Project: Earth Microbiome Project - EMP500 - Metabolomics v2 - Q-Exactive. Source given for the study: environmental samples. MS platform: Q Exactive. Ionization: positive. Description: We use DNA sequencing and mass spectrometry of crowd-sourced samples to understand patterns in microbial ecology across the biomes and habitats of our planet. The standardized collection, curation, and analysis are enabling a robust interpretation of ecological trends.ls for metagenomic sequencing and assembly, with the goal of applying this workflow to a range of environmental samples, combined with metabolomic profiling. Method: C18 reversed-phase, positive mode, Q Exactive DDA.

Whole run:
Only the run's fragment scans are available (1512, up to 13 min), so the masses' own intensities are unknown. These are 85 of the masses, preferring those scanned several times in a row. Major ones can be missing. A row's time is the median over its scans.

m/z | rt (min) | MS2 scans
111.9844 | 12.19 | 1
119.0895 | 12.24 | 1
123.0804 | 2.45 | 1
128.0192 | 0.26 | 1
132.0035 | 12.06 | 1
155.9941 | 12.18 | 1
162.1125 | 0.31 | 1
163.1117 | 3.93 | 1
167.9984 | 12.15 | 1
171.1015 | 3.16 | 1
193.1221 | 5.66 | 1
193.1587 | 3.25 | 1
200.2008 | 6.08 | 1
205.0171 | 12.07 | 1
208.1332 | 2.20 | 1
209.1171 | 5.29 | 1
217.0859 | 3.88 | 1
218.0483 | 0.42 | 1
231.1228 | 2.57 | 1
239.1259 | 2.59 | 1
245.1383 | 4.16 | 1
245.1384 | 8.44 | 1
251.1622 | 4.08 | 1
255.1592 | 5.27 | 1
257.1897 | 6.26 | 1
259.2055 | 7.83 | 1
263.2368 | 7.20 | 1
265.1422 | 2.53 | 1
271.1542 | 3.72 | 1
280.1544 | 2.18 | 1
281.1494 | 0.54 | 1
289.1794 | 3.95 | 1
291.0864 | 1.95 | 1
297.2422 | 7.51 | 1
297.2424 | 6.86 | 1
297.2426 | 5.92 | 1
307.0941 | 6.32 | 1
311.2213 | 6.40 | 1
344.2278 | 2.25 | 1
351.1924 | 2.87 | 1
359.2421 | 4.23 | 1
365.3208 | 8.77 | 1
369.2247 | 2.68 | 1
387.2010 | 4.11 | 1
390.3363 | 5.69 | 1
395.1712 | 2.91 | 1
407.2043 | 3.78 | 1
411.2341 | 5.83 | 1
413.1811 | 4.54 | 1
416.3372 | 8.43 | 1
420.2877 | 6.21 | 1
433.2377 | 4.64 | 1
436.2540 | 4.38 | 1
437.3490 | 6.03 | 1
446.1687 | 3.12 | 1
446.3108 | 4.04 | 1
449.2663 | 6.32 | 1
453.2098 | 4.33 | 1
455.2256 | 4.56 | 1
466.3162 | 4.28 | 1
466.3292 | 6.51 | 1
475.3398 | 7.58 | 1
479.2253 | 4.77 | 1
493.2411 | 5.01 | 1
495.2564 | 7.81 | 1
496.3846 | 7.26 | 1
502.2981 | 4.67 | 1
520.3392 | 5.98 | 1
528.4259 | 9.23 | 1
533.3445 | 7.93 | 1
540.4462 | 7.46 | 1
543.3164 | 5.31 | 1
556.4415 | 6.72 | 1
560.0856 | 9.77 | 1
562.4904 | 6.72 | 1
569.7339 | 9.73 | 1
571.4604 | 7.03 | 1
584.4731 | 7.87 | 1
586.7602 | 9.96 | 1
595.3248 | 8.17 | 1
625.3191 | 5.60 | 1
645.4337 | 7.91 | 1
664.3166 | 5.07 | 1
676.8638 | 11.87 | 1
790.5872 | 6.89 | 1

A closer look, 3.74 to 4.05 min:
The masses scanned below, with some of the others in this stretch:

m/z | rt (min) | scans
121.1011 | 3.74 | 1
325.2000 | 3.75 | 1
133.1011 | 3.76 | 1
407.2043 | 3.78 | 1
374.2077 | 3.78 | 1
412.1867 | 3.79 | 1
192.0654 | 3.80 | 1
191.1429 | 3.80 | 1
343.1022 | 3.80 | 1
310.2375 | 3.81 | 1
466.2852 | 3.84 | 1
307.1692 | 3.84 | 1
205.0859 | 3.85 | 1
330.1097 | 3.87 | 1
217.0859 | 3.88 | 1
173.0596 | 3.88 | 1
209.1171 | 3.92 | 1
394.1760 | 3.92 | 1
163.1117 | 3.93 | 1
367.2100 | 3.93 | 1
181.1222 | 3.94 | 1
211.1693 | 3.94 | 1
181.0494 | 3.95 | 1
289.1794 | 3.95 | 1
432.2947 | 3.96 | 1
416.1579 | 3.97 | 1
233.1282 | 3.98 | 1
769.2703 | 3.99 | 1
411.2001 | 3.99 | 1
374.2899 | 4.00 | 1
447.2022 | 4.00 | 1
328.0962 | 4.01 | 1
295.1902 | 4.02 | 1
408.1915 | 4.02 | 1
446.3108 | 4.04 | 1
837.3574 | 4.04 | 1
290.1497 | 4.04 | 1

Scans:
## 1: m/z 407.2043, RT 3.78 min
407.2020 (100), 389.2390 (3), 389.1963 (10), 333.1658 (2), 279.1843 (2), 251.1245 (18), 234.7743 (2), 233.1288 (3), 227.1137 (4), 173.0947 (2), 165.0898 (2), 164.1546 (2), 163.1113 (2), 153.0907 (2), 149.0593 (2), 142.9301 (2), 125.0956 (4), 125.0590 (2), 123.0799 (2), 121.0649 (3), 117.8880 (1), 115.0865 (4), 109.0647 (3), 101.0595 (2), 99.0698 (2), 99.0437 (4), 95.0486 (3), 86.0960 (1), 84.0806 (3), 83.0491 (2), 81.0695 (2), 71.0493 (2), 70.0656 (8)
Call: Small ions: 163.1113 C11H15O+, 125.0956 C8H13O+, 123.0799 C8H11O+, 121.0649 C8H9O+, 115.0865 C5H11N2O+, 109.0647 C7H9O+, 101.0595 C5H9O2+, 99.0437 C5H7O2+, 86.0960 C5H12N+, 84.0806 C5H10N+, 83.0491 C5H7O+, 81.0695 C6H9+, 71.0493 C4H7O+, 70.0656 C4H8N+. No confident formula. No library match.

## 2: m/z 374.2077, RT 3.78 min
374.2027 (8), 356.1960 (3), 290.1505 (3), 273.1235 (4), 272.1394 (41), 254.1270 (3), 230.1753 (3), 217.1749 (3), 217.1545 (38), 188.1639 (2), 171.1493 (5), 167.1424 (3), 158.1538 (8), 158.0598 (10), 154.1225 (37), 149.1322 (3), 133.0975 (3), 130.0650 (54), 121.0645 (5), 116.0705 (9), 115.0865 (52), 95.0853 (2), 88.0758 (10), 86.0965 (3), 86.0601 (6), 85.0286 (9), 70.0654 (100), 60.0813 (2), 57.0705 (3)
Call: Ion formula probably C20H28N3O4+. (p = 0.53).
Peak formulas, by exact mass:
70.0654 C4H8N+
85.0286 C4H5O2+
86.0601 C4H8NO+
88.0758 C4H10NO+
115.0865 C5H11N2O+
116.0705 C5H10NO2+
121.0645 C8H9O+
130.0650 C9H8N+
154.1225 C9H16NO+
158.0598 C10H8NO+
158.1538 C9H20NO+
171.1493 C9H19N2O+
217.1545 C10H21N2O3+ (C10H7NO lost)
272.1394 C15H18N3O2+ (C5H10O2 lost)

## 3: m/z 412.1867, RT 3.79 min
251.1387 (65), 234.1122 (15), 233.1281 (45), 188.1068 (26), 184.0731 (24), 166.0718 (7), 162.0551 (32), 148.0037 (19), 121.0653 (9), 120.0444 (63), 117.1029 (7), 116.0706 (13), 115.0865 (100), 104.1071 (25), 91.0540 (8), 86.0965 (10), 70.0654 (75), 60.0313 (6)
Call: Ion C22H26N3O5+, likely [M+H]+ of C22H25N3O5; structure open. (p = 0.96).
Peak formulas, by exact mass:
70.0654 C4H8N+
86.0965 C5H12N+
91.0540 C7H7+
104.1071 C5H14NO+
115.0865 C5H11N2O+
116.0706 C5H10NO2+
117.1029 C5H13N2O+
120.0444 C7H6NO+
121.0653 C8H9O+
162.0551 C9H8NO2+
166.0718 C5H12NO5+
188.1068 C12H14NO+
233.1281 C13H17N2O2+ (C9H9NO3 lost)
234.1122 C13H16NO3+ (C9H10N2O2 lost)
251.1387 C13H19N2O3+ (C9H7NO2 lost)

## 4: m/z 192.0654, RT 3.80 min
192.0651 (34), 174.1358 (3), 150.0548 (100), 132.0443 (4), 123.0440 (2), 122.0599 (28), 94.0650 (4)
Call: Ion formula C10H10NO3+; adduct and structure open. (p = 0.99).
Peak formulas, by exact mass:
94.0650 C6H8N+ (C4H2O3 lost)
122.0599 C7H8NO+ (C3H2O2 lost)
132.0443 C8H6NO+ (C2H4O2 lost)
150.0548 C8H8NO2+ (C2H2O lost)
192.0651 precursor
Chance of each structure for C10H9NO3 [M+H]+:
(5-hydroxy-1H-indol-3-yl) acetate, CC(=O)Oc1c[nH]c2ccc(O)cc12 0.19
none of these 0.81

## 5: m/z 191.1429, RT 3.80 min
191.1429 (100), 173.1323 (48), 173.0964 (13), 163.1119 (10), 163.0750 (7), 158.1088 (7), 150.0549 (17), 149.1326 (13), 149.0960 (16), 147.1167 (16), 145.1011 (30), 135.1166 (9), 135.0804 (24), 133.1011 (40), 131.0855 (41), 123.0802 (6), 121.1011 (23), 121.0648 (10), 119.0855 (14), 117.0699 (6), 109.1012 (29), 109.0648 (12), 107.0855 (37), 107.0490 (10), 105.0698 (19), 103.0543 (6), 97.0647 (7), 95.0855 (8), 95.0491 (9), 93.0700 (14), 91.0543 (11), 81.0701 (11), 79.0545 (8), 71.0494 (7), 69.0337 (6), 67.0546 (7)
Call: Ion formula C13H19O+; adduct and structure open. (p = 1.00).
Peak formulas, by exact mass:
67.0546 C5H7+ (C8H12O lost)
69.0337 C4H5O+ (C9H14 lost)
71.0494 C4H7O+ (C9H12 lost)
79.0545 C6H7+ (C7H12O lost)
81.0701 C6H9+ (C7H10O lost)
91.0543 C7H7+ (C6H12O lost)
93.0700 C7H9+ (C6H10O lost)
95.0491 C6H7O+ (C7H12 lost)
95.0855 C7H11+ (C6H8O lost)
97.0647 C6H9O+ (C7H10 lost)
103.0543 C8H7+ (C5H12O lost)
105.0698 C8H9+ (C5H10O lost)
107.0490 C7H7O+ (C6H12 lost)
107.0855 C8H11+ (C5H8O lost)
109.0648 C7H9O+ (C6H10 lost)
109.1012 C8H13+ (C5H6O lost)
117.0699 C9H9+ (C4H10O lost)
119.0855 C9H11+ (C4H8O lost)
121.0648 C8H9O+ (C5H10 lost)
121.1011 C9H13+ (C4H6O lost)
123.0802 C8H11O+ (C5H8 lost)
131.0855 C10H11+ (C3H8O lost)
133.1011 C10H13+ (C3H6O lost)
135.0804 C9H11O+ (C4H8 lost)
135.1166 C10H15+ (C3H4O lost)
145.1011 C11H13+ (C2H6O lost)
147.1167 C11H15+ (C2H4O lost)
149.0960 C10H13O+ (C3H6 lost)
149.1326 C11H17+ (C2H2O lost)
158.1088 C12H14+•
163.1119 C11H15O+ (C2H4 lost)
173.1323 C13H17+ (H2O lost)
191.1429 precursor

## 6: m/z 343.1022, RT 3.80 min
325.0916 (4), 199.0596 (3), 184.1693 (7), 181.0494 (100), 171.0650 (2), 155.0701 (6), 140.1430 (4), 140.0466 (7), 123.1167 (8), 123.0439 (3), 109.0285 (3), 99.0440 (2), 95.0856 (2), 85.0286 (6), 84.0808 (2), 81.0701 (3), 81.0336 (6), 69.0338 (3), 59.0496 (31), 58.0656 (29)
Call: [M+H-H2O]+ of C15H20O10; a weak lead is COc1cc(C(=O)OCC2OC(O)C(O)C(O)C2O)cc(OC)c1O or something close to it. (p = 0.67).
Peak formulas, by exact mass:
59.0496 C3H7O+
81.0336 C5H5O+
85.0286 C4H5O2+
123.1167 C9H15+
155.0701 C8H11O3+ (C7H8O6 lost)
181.0494 C9H9O4+ (C6H10O5 lost)

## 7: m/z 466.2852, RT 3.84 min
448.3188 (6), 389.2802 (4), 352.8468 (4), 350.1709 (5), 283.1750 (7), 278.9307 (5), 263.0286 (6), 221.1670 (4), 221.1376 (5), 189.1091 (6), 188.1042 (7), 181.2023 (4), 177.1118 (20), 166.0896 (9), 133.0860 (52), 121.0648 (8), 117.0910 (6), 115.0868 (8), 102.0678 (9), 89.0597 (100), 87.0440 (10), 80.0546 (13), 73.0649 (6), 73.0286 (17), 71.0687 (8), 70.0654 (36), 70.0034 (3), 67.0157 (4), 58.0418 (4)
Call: Small ions: 133.0860 C6H13O3+, 121.0648 C8H9O+, 117.0910 C6H13O2+, 115.0868 C5H11N2O+, 89.0597 C4H9O2+, 87.0440 C4H7O2+, 73.0649 C4H9O+, 73.0286 C3H5O2+, 70.0654 C4H8N+. No confident formula. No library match.

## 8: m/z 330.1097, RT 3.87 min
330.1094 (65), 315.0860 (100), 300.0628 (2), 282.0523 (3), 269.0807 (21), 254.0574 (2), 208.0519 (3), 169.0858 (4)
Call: Likely metal adduct ion. (p = 0.59)

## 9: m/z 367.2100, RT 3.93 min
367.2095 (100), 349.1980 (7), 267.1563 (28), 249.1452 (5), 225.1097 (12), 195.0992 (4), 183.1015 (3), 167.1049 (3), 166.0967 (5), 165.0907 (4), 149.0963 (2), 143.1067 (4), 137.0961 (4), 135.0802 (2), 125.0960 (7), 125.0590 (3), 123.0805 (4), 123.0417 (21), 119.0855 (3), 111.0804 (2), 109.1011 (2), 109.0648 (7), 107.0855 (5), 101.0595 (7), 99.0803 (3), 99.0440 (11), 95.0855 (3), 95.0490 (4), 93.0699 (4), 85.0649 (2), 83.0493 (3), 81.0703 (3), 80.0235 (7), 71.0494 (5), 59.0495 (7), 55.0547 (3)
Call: Ion formula probably C20H31O6+. Another ion of the same compound would help confirm this.

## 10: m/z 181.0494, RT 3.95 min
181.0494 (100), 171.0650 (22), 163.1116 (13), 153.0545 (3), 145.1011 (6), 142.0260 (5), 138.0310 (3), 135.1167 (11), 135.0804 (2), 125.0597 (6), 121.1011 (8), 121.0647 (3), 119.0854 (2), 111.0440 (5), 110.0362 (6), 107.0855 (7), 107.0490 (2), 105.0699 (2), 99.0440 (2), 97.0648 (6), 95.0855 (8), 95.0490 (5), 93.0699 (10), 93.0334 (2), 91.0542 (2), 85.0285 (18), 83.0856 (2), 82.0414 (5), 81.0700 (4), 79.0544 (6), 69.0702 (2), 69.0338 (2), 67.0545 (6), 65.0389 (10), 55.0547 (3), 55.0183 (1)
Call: Tentatively Syringic acid, COc1cc(C(=O)O)cc(OC)c1O (C9H10O5, [M+H-H2O]+). (p = 0.55).
Peak formulas, by exact mass:
55.0183 C3H3O+ (C6H6O3 lost)
65.0389 C5H5+ (C4H4O4 lost)
67.0545 C5H7+ (C4H2O4 lost)
69.0338 C4H5O+ (C5H4O3 lost)
79.0544 C6H7+ (C3H2O4 lost)
81.0700 C6H9+ (C3O4 lost)
85.0285 C4H5O2+ (C5H4O2 lost)
91.0542 C7H7+ (C2H2O4 lost)
93.0334 C6H5O+ (C3H4O3 lost)
93.0699 C7H9+ (C2O4 lost)
95.0490 C6H7O+ (C3H2O3 lost)
97.0648 C6H9O+ (C3O3 lost)
99.0440 C5H7O2+ (C4H2O2 lost)
107.0490 C7H7O+ (C2H2O3 lost)
110.0362 C6H6O2+•
111.0440 C6H7O2+ (C3H2O2 lost)
125.0597 C7H9O2+ (C2O2 lost)
138.0310 C7H6O3+•
142.0260 C6H6O4+•
153.0545 C8H9O3+ (CO lost)
181.0494 precursor
Chance of each structure for C9H10O5 [M+H-H2O]+:
Syringic acid, COc1cc(C(=O)O)cc(OC)c1O 0.55
3-Hydroxy-4,5-dimethoxybenzoic acid, COc1cc(C(=O)O)cc(O)c1OC 0.05
none of these 0.40

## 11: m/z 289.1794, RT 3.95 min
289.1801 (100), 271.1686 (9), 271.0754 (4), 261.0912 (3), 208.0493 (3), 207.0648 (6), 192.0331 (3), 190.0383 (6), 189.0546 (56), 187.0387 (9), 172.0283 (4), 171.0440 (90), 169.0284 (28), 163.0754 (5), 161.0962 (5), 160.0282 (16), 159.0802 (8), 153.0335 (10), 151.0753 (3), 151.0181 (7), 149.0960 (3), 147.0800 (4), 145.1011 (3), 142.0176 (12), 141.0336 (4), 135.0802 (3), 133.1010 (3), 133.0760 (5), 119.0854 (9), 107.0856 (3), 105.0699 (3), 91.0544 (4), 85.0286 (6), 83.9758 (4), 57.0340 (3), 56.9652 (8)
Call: Ion formula probably C18H25O3+.

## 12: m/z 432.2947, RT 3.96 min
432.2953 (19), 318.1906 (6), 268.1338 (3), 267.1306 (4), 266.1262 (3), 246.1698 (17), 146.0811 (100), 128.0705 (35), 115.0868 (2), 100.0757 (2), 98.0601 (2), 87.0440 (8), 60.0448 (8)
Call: Small ions: 146.0811 C6H12NO3+, 128.0705 C6H10NO2+, 87.0440 C4H7O2+, 60.0448 C2H6NO+. Tentative formulas, best first: C22H42NO7+, score 0.48. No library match.

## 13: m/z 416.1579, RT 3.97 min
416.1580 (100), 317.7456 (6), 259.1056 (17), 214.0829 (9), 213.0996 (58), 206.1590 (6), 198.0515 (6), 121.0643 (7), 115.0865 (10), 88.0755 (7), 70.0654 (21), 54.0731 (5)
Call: Ion formula probably C22H23N3NaO4+. (p = 0.71).
Peak formulas, by exact mass:
70.0654 C4H8N+
88.0755 C4H10NO+
115.0865 C5H11N2O+
121.0643 C8H9O+
213.0996 C11H14N2NaO+
259.1056 C12H16N2NaO3+ (C10H7NO lost)
416.1580 precursor

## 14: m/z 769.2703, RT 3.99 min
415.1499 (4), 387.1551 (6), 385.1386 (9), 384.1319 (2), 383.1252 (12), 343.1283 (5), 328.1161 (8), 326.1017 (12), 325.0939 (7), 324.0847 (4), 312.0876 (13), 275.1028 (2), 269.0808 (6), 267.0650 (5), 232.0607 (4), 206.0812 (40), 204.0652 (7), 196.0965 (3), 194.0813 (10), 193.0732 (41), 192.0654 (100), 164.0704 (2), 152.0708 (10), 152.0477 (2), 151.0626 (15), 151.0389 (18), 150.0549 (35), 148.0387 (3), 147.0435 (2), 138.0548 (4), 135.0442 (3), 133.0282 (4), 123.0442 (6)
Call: Small ions: 152.0708 C8H10NO2+, 123.0442 C7H7O2+. No confident formula. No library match.

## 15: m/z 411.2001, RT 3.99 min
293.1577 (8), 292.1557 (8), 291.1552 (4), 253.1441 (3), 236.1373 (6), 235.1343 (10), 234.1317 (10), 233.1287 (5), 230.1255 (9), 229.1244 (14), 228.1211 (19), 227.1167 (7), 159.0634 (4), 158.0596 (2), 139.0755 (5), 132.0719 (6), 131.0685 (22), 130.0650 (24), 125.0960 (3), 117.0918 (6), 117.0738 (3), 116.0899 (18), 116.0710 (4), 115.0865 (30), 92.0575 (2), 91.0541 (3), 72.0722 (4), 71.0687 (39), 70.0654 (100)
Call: Small ions: 139.0755 C8H11O2+, 130.0650 C9H8N+, 115.0865 C5H11N2O+, 70.0654 C4H8N+. No confident formula. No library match.

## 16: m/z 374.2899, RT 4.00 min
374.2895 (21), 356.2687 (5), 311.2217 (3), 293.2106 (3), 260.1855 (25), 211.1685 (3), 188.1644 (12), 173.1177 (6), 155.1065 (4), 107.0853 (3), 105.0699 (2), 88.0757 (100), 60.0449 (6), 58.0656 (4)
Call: Ion C20H40NO5+, likely [M+H]+ of C20H39NO5; structure open. (p = 0.77).
Peak formulas, by exact mass:
60.0449 C2H6NO+
88.0757 C4H10NO+
155.1065 C9H15O2+
173.1177 C9H17O3+
188.1644 C10H22NO2+ (C10H18O3 lost)
260.1855 C13H26NO4+ (C7H14O lost)
374.2895 precursor

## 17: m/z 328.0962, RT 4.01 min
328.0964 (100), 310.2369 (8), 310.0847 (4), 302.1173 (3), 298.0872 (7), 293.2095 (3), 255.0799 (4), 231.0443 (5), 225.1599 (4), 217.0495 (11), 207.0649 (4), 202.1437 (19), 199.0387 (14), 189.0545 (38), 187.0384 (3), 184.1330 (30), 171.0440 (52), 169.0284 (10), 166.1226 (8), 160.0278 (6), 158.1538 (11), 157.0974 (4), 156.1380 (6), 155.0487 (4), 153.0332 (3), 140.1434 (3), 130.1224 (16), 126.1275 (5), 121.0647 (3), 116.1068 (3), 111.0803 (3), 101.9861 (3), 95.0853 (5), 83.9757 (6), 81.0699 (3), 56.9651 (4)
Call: Tentative formulas, best first: C13H18N3O5S+, score 0.83. Top candidate: [M+H]+ of C13H17N3O5S. If C13H18N3O5S+: assigned product ions: 310.0847 C13H16N3O4S+, 255.0799 C11H15N2O3S+, 231.0443 C8H11N2O4S+, 217.0495 C12H9O4+, 207.0649 C11H11O4+, 189.0545 C11H9O3+, 184.1330 C10H18NO2+, 166.1226 C10H16NO+, 157.0974 C7H13N2O2+, 121.0647 C8H9O+, 116.1068 C6H14NO+, 111.0803 C7H11O+, 95.0853 C7H11+, 81.0699 C6H9+. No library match.

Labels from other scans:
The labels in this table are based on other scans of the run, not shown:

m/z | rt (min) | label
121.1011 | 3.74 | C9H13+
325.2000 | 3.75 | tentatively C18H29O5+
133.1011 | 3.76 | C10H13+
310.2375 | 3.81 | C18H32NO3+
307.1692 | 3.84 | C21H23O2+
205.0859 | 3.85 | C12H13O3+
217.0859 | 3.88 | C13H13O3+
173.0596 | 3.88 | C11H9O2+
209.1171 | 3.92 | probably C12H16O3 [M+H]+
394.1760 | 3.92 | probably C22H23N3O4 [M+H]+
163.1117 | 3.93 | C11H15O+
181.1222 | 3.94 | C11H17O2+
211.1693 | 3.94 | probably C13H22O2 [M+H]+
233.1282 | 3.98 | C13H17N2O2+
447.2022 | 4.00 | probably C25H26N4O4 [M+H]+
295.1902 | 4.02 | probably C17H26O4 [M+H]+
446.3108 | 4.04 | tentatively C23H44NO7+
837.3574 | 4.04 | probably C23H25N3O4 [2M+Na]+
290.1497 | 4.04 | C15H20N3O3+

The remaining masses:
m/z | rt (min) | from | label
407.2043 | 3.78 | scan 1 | no label
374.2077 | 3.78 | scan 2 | tentatively C20H28N3O4+
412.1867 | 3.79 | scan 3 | probably C22H25N3O5 [M+H]+
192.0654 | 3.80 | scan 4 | C10H10NO3+
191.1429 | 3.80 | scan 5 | C13H19O+
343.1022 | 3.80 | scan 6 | tentatively COc1cc(C(=O)OCC2OC(O)C(O)C(O)C2O)cc(OC)c1O or an isomer, C15H20O10 [M+H-H2O]+
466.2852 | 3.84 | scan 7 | no label
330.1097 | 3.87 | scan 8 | probably a metal adduct ion
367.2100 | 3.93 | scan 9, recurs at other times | tentatively C20H31O6+ (perhaps background, or a peak's tail)
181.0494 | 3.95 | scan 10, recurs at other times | tentatively Syringic acid, C9H10O5 [M+H-H2O]+ (perhaps background, or a peak's tail)
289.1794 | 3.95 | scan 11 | tentatively C18H25O3+
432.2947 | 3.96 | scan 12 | no label
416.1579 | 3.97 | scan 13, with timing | probably [M+Na]+ of the molecule that gives 394.1760 (C22H23N3O4)
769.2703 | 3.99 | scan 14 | no label
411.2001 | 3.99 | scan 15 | no label
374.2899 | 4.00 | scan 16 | probably C20H39NO5 [M+H]+
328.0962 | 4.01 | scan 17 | no label
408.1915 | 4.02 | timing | probably [M+H]+ of the molecule that gives 837.3574 (C23H25N3O4)

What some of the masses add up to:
- At 3.92 min, 2 masses probably come from one molecule, C22H23N3O4: 394.1760 [M+H]+ and 416.1579 [M+Na]+.
- At 4.04 min, 2 masses probably come from one molecule, C23H25N3O4: 837.3574 [2M+Na]+ and 408.1915 [M+H]+.